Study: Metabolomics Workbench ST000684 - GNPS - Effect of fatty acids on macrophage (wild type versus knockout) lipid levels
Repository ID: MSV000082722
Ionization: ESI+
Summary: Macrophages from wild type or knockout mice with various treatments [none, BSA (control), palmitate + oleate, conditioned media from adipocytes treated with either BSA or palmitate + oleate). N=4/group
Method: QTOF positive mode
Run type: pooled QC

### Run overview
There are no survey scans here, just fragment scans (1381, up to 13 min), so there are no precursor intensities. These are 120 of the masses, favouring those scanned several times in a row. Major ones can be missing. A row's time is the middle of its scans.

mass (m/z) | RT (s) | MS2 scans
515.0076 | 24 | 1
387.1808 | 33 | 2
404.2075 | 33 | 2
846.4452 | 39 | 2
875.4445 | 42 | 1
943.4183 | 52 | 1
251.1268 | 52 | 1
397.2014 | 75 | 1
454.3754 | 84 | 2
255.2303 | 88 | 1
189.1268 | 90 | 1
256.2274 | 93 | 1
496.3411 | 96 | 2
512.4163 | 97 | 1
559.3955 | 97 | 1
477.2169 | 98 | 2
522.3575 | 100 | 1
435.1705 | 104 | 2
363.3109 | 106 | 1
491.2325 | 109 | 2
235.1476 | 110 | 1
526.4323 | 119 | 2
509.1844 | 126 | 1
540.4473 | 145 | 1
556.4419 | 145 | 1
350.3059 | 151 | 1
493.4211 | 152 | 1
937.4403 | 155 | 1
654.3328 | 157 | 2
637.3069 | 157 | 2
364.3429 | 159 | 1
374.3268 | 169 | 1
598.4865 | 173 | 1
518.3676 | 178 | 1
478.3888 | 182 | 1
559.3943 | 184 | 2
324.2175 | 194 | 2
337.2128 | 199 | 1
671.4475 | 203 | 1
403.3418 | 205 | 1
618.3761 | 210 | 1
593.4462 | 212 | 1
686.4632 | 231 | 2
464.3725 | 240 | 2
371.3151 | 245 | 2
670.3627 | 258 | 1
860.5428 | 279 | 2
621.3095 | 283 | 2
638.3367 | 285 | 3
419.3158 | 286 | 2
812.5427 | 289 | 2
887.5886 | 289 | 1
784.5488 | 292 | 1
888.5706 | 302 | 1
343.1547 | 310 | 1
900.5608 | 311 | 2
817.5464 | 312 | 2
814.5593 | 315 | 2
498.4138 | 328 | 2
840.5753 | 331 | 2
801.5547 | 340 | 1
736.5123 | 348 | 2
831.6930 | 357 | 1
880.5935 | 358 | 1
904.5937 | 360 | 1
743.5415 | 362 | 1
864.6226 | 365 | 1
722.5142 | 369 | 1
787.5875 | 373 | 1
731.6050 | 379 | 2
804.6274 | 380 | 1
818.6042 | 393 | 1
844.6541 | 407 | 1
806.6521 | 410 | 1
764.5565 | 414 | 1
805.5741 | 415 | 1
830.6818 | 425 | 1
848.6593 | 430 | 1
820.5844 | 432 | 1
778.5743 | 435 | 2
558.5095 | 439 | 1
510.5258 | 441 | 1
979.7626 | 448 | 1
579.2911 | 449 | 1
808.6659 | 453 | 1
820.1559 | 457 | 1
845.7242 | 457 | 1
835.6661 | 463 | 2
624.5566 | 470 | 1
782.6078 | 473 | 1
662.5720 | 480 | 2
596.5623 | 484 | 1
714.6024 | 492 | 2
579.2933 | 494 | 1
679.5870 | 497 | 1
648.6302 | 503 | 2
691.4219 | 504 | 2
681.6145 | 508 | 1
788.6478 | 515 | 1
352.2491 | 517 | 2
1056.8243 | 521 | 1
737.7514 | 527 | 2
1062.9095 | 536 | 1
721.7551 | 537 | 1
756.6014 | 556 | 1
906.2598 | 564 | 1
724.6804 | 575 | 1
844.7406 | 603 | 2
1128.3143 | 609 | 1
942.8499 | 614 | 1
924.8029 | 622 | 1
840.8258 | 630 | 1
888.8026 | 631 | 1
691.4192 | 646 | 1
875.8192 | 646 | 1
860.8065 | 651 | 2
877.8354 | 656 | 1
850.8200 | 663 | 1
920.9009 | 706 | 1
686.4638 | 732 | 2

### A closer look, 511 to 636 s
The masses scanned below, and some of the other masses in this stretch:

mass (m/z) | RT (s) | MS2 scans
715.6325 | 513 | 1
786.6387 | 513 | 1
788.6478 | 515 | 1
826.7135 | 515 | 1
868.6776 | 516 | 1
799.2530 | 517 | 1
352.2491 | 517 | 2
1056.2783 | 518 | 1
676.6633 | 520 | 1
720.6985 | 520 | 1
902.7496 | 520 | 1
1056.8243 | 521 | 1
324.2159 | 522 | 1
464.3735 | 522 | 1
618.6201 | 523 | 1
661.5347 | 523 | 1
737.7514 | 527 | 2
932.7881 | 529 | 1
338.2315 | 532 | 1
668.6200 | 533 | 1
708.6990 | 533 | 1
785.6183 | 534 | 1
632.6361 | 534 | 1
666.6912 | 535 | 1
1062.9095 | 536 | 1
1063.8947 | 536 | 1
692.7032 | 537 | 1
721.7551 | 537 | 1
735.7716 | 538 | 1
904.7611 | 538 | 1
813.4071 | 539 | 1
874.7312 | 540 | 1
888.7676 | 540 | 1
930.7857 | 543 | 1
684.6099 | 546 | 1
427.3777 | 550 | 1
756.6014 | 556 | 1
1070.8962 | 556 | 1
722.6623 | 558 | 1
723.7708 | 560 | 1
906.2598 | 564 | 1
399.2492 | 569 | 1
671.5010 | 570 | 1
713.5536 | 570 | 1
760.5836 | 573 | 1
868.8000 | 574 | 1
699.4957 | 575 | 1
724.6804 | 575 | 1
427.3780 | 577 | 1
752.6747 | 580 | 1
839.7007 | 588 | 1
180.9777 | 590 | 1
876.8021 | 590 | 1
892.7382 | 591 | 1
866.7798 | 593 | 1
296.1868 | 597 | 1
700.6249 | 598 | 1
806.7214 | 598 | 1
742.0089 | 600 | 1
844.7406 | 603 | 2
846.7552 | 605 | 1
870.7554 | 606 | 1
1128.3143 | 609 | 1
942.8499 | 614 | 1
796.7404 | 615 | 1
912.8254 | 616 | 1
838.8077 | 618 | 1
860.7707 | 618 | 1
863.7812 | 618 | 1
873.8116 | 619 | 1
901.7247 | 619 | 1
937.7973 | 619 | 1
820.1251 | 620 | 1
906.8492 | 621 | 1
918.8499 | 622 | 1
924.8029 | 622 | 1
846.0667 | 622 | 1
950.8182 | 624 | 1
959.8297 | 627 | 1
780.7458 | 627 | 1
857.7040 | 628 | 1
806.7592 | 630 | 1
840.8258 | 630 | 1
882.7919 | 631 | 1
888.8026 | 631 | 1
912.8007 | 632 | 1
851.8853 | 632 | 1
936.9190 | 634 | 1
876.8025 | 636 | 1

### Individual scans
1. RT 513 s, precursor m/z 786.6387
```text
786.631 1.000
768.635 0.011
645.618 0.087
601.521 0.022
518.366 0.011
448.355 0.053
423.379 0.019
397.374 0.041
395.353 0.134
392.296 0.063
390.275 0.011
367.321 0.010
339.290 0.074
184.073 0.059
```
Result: The ion is C45H89NO7P+. (p = 1.00).
Peak assignments:
- 786.631: C45H89NO7P+ (precursor)
- 645.618: C43H81O3+
- 448.355: C24H51NO4P+
- 395.353: C25H47O3+
- 392.296: C27H38NO+
- 390.275: C20H41NO4P+
- 367.321: C23H43O3+
- 339.290: C21H39O3+
- 184.073: C5H15NO4P+

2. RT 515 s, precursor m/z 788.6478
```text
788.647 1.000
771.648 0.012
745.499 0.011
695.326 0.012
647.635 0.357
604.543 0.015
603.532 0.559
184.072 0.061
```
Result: Ion formula probably C45H89NO7P+. What was isolated is the M+2 isotope of that ion. (p = 0.51)

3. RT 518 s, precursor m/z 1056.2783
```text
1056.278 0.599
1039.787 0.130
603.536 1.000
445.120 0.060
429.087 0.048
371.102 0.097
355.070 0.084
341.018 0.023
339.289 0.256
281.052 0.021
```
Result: Reads as siloxane background ion. This scan alone may not settle the call. (p = 0.93)

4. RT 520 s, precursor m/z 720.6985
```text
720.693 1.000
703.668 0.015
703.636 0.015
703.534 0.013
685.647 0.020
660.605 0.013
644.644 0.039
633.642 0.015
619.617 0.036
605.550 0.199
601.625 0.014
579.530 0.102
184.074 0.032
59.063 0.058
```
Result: Tentative formulas, best first: C45H90N3O3+ 0.54. Top candidate: [M+H]+ of C45H89N3O3. If C45H90N3O3+: peaks explained: 703.668 C45H87N2O3+, 644.644 C42H82N3O+, 619.617 C40H79N2O2+, 601.625 C42H81O+.

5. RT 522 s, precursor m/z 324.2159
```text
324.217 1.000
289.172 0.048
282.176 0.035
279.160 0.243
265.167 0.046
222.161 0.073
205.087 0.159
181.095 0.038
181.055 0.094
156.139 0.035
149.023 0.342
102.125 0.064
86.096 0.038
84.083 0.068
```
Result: Small ions: 156.139 C9H18NO+, 86.096 C5H12N+. Tentative formulas, best first: C18H30NO4+ 0.16.

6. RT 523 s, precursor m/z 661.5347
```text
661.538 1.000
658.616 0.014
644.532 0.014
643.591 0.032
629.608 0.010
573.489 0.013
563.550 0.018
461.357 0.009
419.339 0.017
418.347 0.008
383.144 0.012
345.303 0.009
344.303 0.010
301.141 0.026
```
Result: Ion formula probably C39H74NaO6+. Another ion of the same compound would help confirm this.

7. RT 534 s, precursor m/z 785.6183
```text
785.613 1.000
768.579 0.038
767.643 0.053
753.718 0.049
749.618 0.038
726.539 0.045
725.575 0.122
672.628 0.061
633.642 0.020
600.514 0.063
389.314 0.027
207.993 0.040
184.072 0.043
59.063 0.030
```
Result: Likely the lipid PC O-36:4 (C44H82NO7P, [M+NH4]+). (p = 0.73).
Peak assignments:
- 785.613: C44H86N2O7P+ (precursor)
- 726.539: C41H77NO7P+ loss of C3H9N
- 725.575: C42H80NO6P+•
- 600.514: C35H71NO4P+
- 389.314: C24H41N2O2+
- 207.993: C9H5O4P+•

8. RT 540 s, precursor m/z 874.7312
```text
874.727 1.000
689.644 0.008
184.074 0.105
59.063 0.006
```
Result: Ion formula probably C50H101NO8P+. (p = 0.68).
Peak assignments:
- 874.727: C50H101NO8P+ (precursor)
- 689.644: C45H85O4+
- 184.074: C5H15NO4P+

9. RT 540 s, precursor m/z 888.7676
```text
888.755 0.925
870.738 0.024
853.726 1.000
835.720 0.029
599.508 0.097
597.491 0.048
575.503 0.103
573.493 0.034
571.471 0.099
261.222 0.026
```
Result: C55H102NO7+; most likely C55H98O7 as [M+NH4]+. No structure assigned. (p = 0.97). Likely class: Glycerolipids.
Peak assignments:
- 888.755: C55H102NO7+ (precursor)
- 853.726: C55H97O6+ loss of H2O + NH3
- 575.503: C37H67O4+
- 571.471: C37H63O4+

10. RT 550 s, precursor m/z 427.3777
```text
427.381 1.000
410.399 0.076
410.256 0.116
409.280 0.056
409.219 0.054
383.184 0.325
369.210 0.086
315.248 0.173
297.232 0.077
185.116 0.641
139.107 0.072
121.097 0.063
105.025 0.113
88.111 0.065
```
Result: C26H51O4+; most likely C26H50O4 as [M+H]+. No structure assigned.

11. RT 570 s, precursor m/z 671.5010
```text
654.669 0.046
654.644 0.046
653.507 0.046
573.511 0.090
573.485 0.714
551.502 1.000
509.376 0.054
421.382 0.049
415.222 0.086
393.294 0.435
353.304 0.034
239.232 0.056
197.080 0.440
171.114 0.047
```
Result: Tentative formulas, best first: C40H67N2O6+ 0.18.

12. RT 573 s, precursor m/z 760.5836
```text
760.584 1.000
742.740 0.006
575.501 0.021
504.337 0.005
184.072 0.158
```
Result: C42H83NO8P+; most likely C42H82NO8P as [M+H]+. No structure assigned. (p = 0.91). Likely class: Glycerophospholipids.
Peak assignments:
- 760.584: C42H83NO8P+ (precursor)
- 575.501: C37H67O4+
- 184.072: C5H15NO4P+

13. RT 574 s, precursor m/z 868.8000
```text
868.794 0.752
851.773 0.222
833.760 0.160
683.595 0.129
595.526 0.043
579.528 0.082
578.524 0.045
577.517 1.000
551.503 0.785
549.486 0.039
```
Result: Ion formula probably C53H106NO7+. (p = 0.88). Likely class: Glycerolipids.
Peak assignments:
- 868.794: C53H106NO7+ (precursor)
- 851.773: C53H103O7+ loss of NH3
- 833.760: C53H101O6+ loss of H2O + NH3
- 595.526: C37H71O5+
- 551.503: C35H67O4+

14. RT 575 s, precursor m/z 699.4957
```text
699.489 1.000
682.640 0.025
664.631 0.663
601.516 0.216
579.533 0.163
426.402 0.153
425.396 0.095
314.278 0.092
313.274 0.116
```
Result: Ion formula probably C37H73NaO8P+. This scan alone may not settle the call.

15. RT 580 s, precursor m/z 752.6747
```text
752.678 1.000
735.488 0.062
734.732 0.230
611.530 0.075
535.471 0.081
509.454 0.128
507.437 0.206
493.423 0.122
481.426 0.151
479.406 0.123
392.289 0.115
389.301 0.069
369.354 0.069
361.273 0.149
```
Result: The ion is C46H90NO6+. This scan alone may not settle the call.

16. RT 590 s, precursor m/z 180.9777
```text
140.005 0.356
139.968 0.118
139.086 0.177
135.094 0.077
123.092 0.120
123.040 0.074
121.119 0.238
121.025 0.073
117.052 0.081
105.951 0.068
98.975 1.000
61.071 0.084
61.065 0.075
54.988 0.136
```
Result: No confident match or formula.

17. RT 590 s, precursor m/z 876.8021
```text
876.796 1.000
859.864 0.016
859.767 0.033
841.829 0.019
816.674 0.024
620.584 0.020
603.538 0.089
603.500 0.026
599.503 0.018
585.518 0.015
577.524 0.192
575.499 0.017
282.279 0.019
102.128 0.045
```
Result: The ion is C55H106NO6+.

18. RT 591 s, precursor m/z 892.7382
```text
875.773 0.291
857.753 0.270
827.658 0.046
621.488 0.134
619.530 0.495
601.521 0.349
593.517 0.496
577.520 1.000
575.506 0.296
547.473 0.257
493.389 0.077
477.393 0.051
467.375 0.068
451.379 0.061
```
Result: The ion is C57H98NO6+. (p = 0.97). Likely class: Glycerolipids. This scan alone may not settle the call.
Peak assignments:
- 621.488: C41H65O4+
- 619.530: C39H71O5+
- 601.521: C39H69O4+
- 577.520: C37H69O4+
- 547.473: C35H63O4+
- 493.389: C30H53O5+
- 477.393: C30H53O4+
- 451.379: C28H51O4+

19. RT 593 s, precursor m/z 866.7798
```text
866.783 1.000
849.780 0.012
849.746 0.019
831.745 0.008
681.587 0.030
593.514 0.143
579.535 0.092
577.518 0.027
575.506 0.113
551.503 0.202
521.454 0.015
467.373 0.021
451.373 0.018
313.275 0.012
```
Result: Ion formula probably C53H104NO7+.
Peak assignments:
- 866.783: C53H104NO7+ (precursor)
- 831.745: C53H99O6+ loss of H2O + NH3
- 593.514: C37H69O5+
- 579.535: C37H71O4+
- 577.518: C37H69O4+
- 551.503: C35H67O4+
- 521.454: C33H61O4+
- 467.373: C28H51O5+
- 313.275: C19H37O3+

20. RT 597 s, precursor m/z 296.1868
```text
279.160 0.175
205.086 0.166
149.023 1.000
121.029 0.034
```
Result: Likely Dibutyl phthalate, CCCCOC(=O)c1ccccc1C(=O)OCCCC or a close isomer (C16H22O4, [M+NH4]+). (p = 0.90). Likely class: Benzene and substituted derivatives.
Possible structures for C16H22O4 [M+NH4]+ (probability):
- Dibutyl phthalate, CCCCOC(=O)c1ccccc1C(=O)OCCCC, p=45%
- Diisobutyl phthalate, CC(C)COC(=O)c1ccccc1C(=O)OCC(C)C, p=3%
- other, p=52%
Peak assignments:
- 279.160: C16H23O4+ loss of NH3
- 149.023: C8H5O3+

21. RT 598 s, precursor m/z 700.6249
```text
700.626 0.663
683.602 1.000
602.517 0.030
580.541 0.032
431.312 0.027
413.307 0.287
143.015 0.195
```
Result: Tentatively octadecyl 3-(3-octadecoxy-3-oxopropyl)sulfanylpropanoate, CCCCCCCCCCCCCCCCCCOC(=O)CCSCCC(=O)OCCCCCCCCCCCCCCCCCC or a related isomer (C42H82O4S, [M+NH4]+). (p = 0.52).
Peak assignments:
- 700.626: C42H86NO4S+ (precursor)
- 683.602: C42H83O4S+ loss of NH3
- 143.015: C6H7O2S+

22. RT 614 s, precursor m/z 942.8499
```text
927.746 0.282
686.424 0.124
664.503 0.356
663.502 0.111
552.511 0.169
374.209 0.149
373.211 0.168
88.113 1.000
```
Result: Ion formula probably C60H112NO6+. (p = 0.83). Likely class: Glycerolipids.
Peak assignments:
- 552.511: C38H66NO+

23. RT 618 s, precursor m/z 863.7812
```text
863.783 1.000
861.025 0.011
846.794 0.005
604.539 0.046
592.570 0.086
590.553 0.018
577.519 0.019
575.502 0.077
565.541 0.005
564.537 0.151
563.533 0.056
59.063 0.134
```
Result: Ion formula probably C53H103N2O6+. Another ion of the same compound would help confirm this. (p = 0.62).
Peak assignments:
- 863.783: C53H103N2O6+ (precursor)
- 592.570: C38H74NO3+
- 590.553: C38H72NO3+
- 577.519: C37H69O4+
- 564.537: C36H70NO3+

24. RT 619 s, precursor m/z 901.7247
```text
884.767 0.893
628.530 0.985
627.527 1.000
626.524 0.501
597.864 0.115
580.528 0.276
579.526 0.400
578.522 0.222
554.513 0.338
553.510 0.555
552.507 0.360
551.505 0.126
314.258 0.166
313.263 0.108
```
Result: The ion is C57H98NaO6+. Another ion of the same compound would help confirm this.

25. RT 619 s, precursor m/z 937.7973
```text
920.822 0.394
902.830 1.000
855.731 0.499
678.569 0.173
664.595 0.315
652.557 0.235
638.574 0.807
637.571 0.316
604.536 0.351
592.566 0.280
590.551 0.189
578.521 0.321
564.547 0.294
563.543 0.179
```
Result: The ion is C59H105N2O6+. Another ion of the same compound would help confirm this. (p = 0.98).
Peak assignments:
- 855.731: C57H95N2O3+
- 652.557: C42H72N2O3+•
- 638.574: C39H76NO5+
- 592.566: C38H74NO3+
- 590.551: C38H72NO3+

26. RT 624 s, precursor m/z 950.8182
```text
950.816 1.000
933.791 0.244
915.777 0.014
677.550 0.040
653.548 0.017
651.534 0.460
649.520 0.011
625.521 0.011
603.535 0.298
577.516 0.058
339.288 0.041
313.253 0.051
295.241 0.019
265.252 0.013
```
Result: triacylglycerol; TG 58:7; C61H104O6; [M+NH4]+.
Peak assignments:
- 950.816: C61H108NO6+ (precursor)
- 933.791: C61H105O6+ loss of NH3
- 677.550: C45H73O4+
- 651.534: C43H71O4+
- 603.535: C39H71O4+
- 577.516: C37H69O4+
- 339.288: C21H39O3+
- 313.253: C22H33O+
- 295.241: C22H31+

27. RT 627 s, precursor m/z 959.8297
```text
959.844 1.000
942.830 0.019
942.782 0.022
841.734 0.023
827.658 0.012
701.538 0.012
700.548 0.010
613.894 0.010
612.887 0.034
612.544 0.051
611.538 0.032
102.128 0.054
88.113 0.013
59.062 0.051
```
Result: Small ions: 102.128 C6H16N+, 88.113 C5H14N+.

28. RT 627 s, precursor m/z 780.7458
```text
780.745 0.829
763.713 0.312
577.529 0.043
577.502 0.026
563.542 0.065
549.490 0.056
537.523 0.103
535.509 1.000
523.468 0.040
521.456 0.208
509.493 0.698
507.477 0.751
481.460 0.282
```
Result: C49H98NO5+; most likely C49H94O5 as [M+NH4]+. No structure assigned. (p = 0.99).
Peak assignments:
- 780.745: C49H98NO5+ (precursor)
- 763.713: C49H95O5+ loss of NH3
- 563.542: C37H71O3+
- 537.523: C35H69O3+
- 535.509: C35H67O3+
- 509.493: C33H65O3+
- 507.477: C33H63O3+
- 481.460: C31H61O3+

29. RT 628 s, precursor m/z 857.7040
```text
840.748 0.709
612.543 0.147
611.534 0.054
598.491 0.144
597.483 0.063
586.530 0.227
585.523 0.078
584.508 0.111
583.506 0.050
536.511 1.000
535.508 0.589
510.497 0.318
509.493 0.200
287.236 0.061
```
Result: Ion formula probably C57H93O5+.

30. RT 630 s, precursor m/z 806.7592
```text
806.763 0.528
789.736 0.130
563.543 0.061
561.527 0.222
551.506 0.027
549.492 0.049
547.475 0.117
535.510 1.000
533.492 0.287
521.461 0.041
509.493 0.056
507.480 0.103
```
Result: Ion formula probably C51H100NO5+.
Peak assignments:
- 806.763: C51H100NO5+ (precursor)
- 789.736: C51H97O5+ loss of NH3
- 563.543: C37H71O3+
- 561.527: C37H69O3+
- 535.510: C35H67O3+
- 533.492: C35H65O3+
- 509.493: C33H65O3+
- 507.480: C33H63O3+

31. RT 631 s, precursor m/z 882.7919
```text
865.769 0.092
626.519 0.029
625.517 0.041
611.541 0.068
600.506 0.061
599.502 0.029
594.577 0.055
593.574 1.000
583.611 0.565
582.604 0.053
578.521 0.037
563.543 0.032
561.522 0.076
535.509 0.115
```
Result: The ion is C57H104NO5+. This scan alone may not settle the call. (p = 0.92).
Peak assignments:
- 865.769: C57H101O5+ loss of NH3
- 625.517: C41H69O4+
- 611.541: C41H71O3+
- 561.522: C37H69O3+
- 535.509: C35H67O3+

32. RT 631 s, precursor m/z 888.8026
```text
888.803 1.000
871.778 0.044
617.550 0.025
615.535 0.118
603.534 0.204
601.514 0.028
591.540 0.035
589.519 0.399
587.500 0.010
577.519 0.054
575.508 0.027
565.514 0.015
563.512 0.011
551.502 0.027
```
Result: Lipid: TG 53:3 (C56H102O6, [M+NH4]+).
Peak assignments:
- 888.803: C56H106NO6+ (precursor)
- 871.778: C56H103O6+ loss of NH3
- 617.550: C40H73O4+
- 615.535: C40H71O4+
- 603.534: C39H71O4+
- 589.519: C38H69O4+
- 577.519: C37H69O4+
- 551.502: C35H67O4+

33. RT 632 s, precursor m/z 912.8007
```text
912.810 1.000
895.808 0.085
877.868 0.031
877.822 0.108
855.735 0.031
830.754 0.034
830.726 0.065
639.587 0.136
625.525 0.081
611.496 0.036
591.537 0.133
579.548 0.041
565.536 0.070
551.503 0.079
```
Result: Formula only (level 4): ion C58H106NO6+; adduct uncertain.
Peak assignments:
- 912.810: C58H106NO6+ (precursor)
- 855.735: C54H97NO6+•
- 830.754: C53H100NO5+ loss of C5H6O
- 830.726: C52H96NO6+ loss of C6H10
- 579.548: C41H71O+
- 565.536: C40H69O+
- 551.503: C35H67O4+

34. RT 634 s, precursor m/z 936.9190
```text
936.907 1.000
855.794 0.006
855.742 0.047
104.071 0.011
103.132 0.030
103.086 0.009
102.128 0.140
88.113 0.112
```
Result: Small ions: 104.071 C4H10NO2+, 103.086 C4H11N2O+, 102.128 C6H16N+, 88.113 C5H14N+.

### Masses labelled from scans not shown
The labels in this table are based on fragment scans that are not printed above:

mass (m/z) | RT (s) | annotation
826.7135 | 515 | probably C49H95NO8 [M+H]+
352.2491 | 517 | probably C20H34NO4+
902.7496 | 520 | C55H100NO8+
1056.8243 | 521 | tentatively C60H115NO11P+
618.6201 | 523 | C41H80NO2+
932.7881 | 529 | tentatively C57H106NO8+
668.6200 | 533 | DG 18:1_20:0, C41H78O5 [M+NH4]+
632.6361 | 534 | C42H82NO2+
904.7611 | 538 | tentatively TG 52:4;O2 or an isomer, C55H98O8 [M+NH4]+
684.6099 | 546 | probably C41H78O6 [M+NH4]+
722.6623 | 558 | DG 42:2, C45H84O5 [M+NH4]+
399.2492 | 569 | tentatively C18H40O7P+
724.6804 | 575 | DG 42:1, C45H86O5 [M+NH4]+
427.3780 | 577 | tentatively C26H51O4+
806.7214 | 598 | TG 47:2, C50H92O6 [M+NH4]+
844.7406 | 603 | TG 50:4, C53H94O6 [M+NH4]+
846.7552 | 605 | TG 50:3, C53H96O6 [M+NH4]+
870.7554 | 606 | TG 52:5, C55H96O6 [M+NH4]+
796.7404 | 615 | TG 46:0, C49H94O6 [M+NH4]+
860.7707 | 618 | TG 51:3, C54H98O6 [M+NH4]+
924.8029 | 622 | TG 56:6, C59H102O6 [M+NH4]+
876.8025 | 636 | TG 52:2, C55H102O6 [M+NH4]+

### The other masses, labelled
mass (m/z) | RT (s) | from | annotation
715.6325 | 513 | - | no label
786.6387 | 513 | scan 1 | C45H89NO7P+
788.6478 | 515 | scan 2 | perhaps an isotope peak of C45H89NO7P+
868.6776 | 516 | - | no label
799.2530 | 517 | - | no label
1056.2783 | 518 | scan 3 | probably a siloxane background ion
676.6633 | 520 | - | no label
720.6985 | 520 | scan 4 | no label
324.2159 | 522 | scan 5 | no label
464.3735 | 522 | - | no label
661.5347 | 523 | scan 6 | tentatively C39H74NaO6+
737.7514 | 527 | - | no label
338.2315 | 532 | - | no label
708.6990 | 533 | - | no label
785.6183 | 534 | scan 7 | likely PC O-36:4, C44H82NO7P [M+NH4]+
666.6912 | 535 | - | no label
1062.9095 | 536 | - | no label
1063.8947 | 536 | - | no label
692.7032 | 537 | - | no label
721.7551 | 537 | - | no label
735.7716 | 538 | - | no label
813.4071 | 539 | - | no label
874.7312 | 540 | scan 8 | tentatively C50H101NO8P+
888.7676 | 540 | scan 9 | probably C55H98O7 [M+NH4]+
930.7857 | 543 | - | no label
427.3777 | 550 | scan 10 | probably C26H50O4 [M+H]+
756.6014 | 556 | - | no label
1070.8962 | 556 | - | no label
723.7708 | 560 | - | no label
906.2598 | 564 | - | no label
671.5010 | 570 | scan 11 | no label
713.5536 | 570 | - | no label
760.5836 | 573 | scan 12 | probably C42H82NO8P [M+H]+
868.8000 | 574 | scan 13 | tentatively C53H106NO7+
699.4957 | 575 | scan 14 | tentatively C37H73NaO8P+
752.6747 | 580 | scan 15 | probably C46H90NO6+
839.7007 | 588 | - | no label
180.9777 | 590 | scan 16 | no label
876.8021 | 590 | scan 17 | probably C55H106NO6+
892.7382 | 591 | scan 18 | probably C57H98NO6+
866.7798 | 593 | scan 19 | tentatively C53H104NO7+
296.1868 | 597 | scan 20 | likely Dibutyl phthalate or an isomer, C16H22O4 [M+NH4]+, usually a lab contaminant
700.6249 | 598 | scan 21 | tentatively octadecyl 3-(3-octadecoxy-3-oxopropyl)sulfanylpropanoate or an isomer, C42H82O4S [M+NH4]+, usually a lab contaminant
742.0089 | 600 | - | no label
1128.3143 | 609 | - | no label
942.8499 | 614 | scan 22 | tentatively C60H112NO6+
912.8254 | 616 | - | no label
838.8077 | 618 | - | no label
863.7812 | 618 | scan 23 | tentatively C53H103N2O6+
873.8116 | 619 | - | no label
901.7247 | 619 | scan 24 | probably C57H98NaO6+
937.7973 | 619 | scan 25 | probably C59H105N2O6+
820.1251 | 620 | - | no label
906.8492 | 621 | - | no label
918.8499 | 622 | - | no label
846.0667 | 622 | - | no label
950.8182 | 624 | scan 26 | TG 58:7, C61H104O6 [M+NH4]+
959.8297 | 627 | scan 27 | no label
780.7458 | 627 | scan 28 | probably C49H94O5 [M+NH4]+
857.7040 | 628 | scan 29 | tentatively C57H93O5+
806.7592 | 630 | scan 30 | tentatively C51H100NO5+
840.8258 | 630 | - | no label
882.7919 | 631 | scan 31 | probably C57H104NO5+
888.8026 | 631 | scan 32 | TG 53:3, C56H102O6 [M+NH4]+
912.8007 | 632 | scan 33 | C58H106NO6+
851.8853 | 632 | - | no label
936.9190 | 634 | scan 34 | no label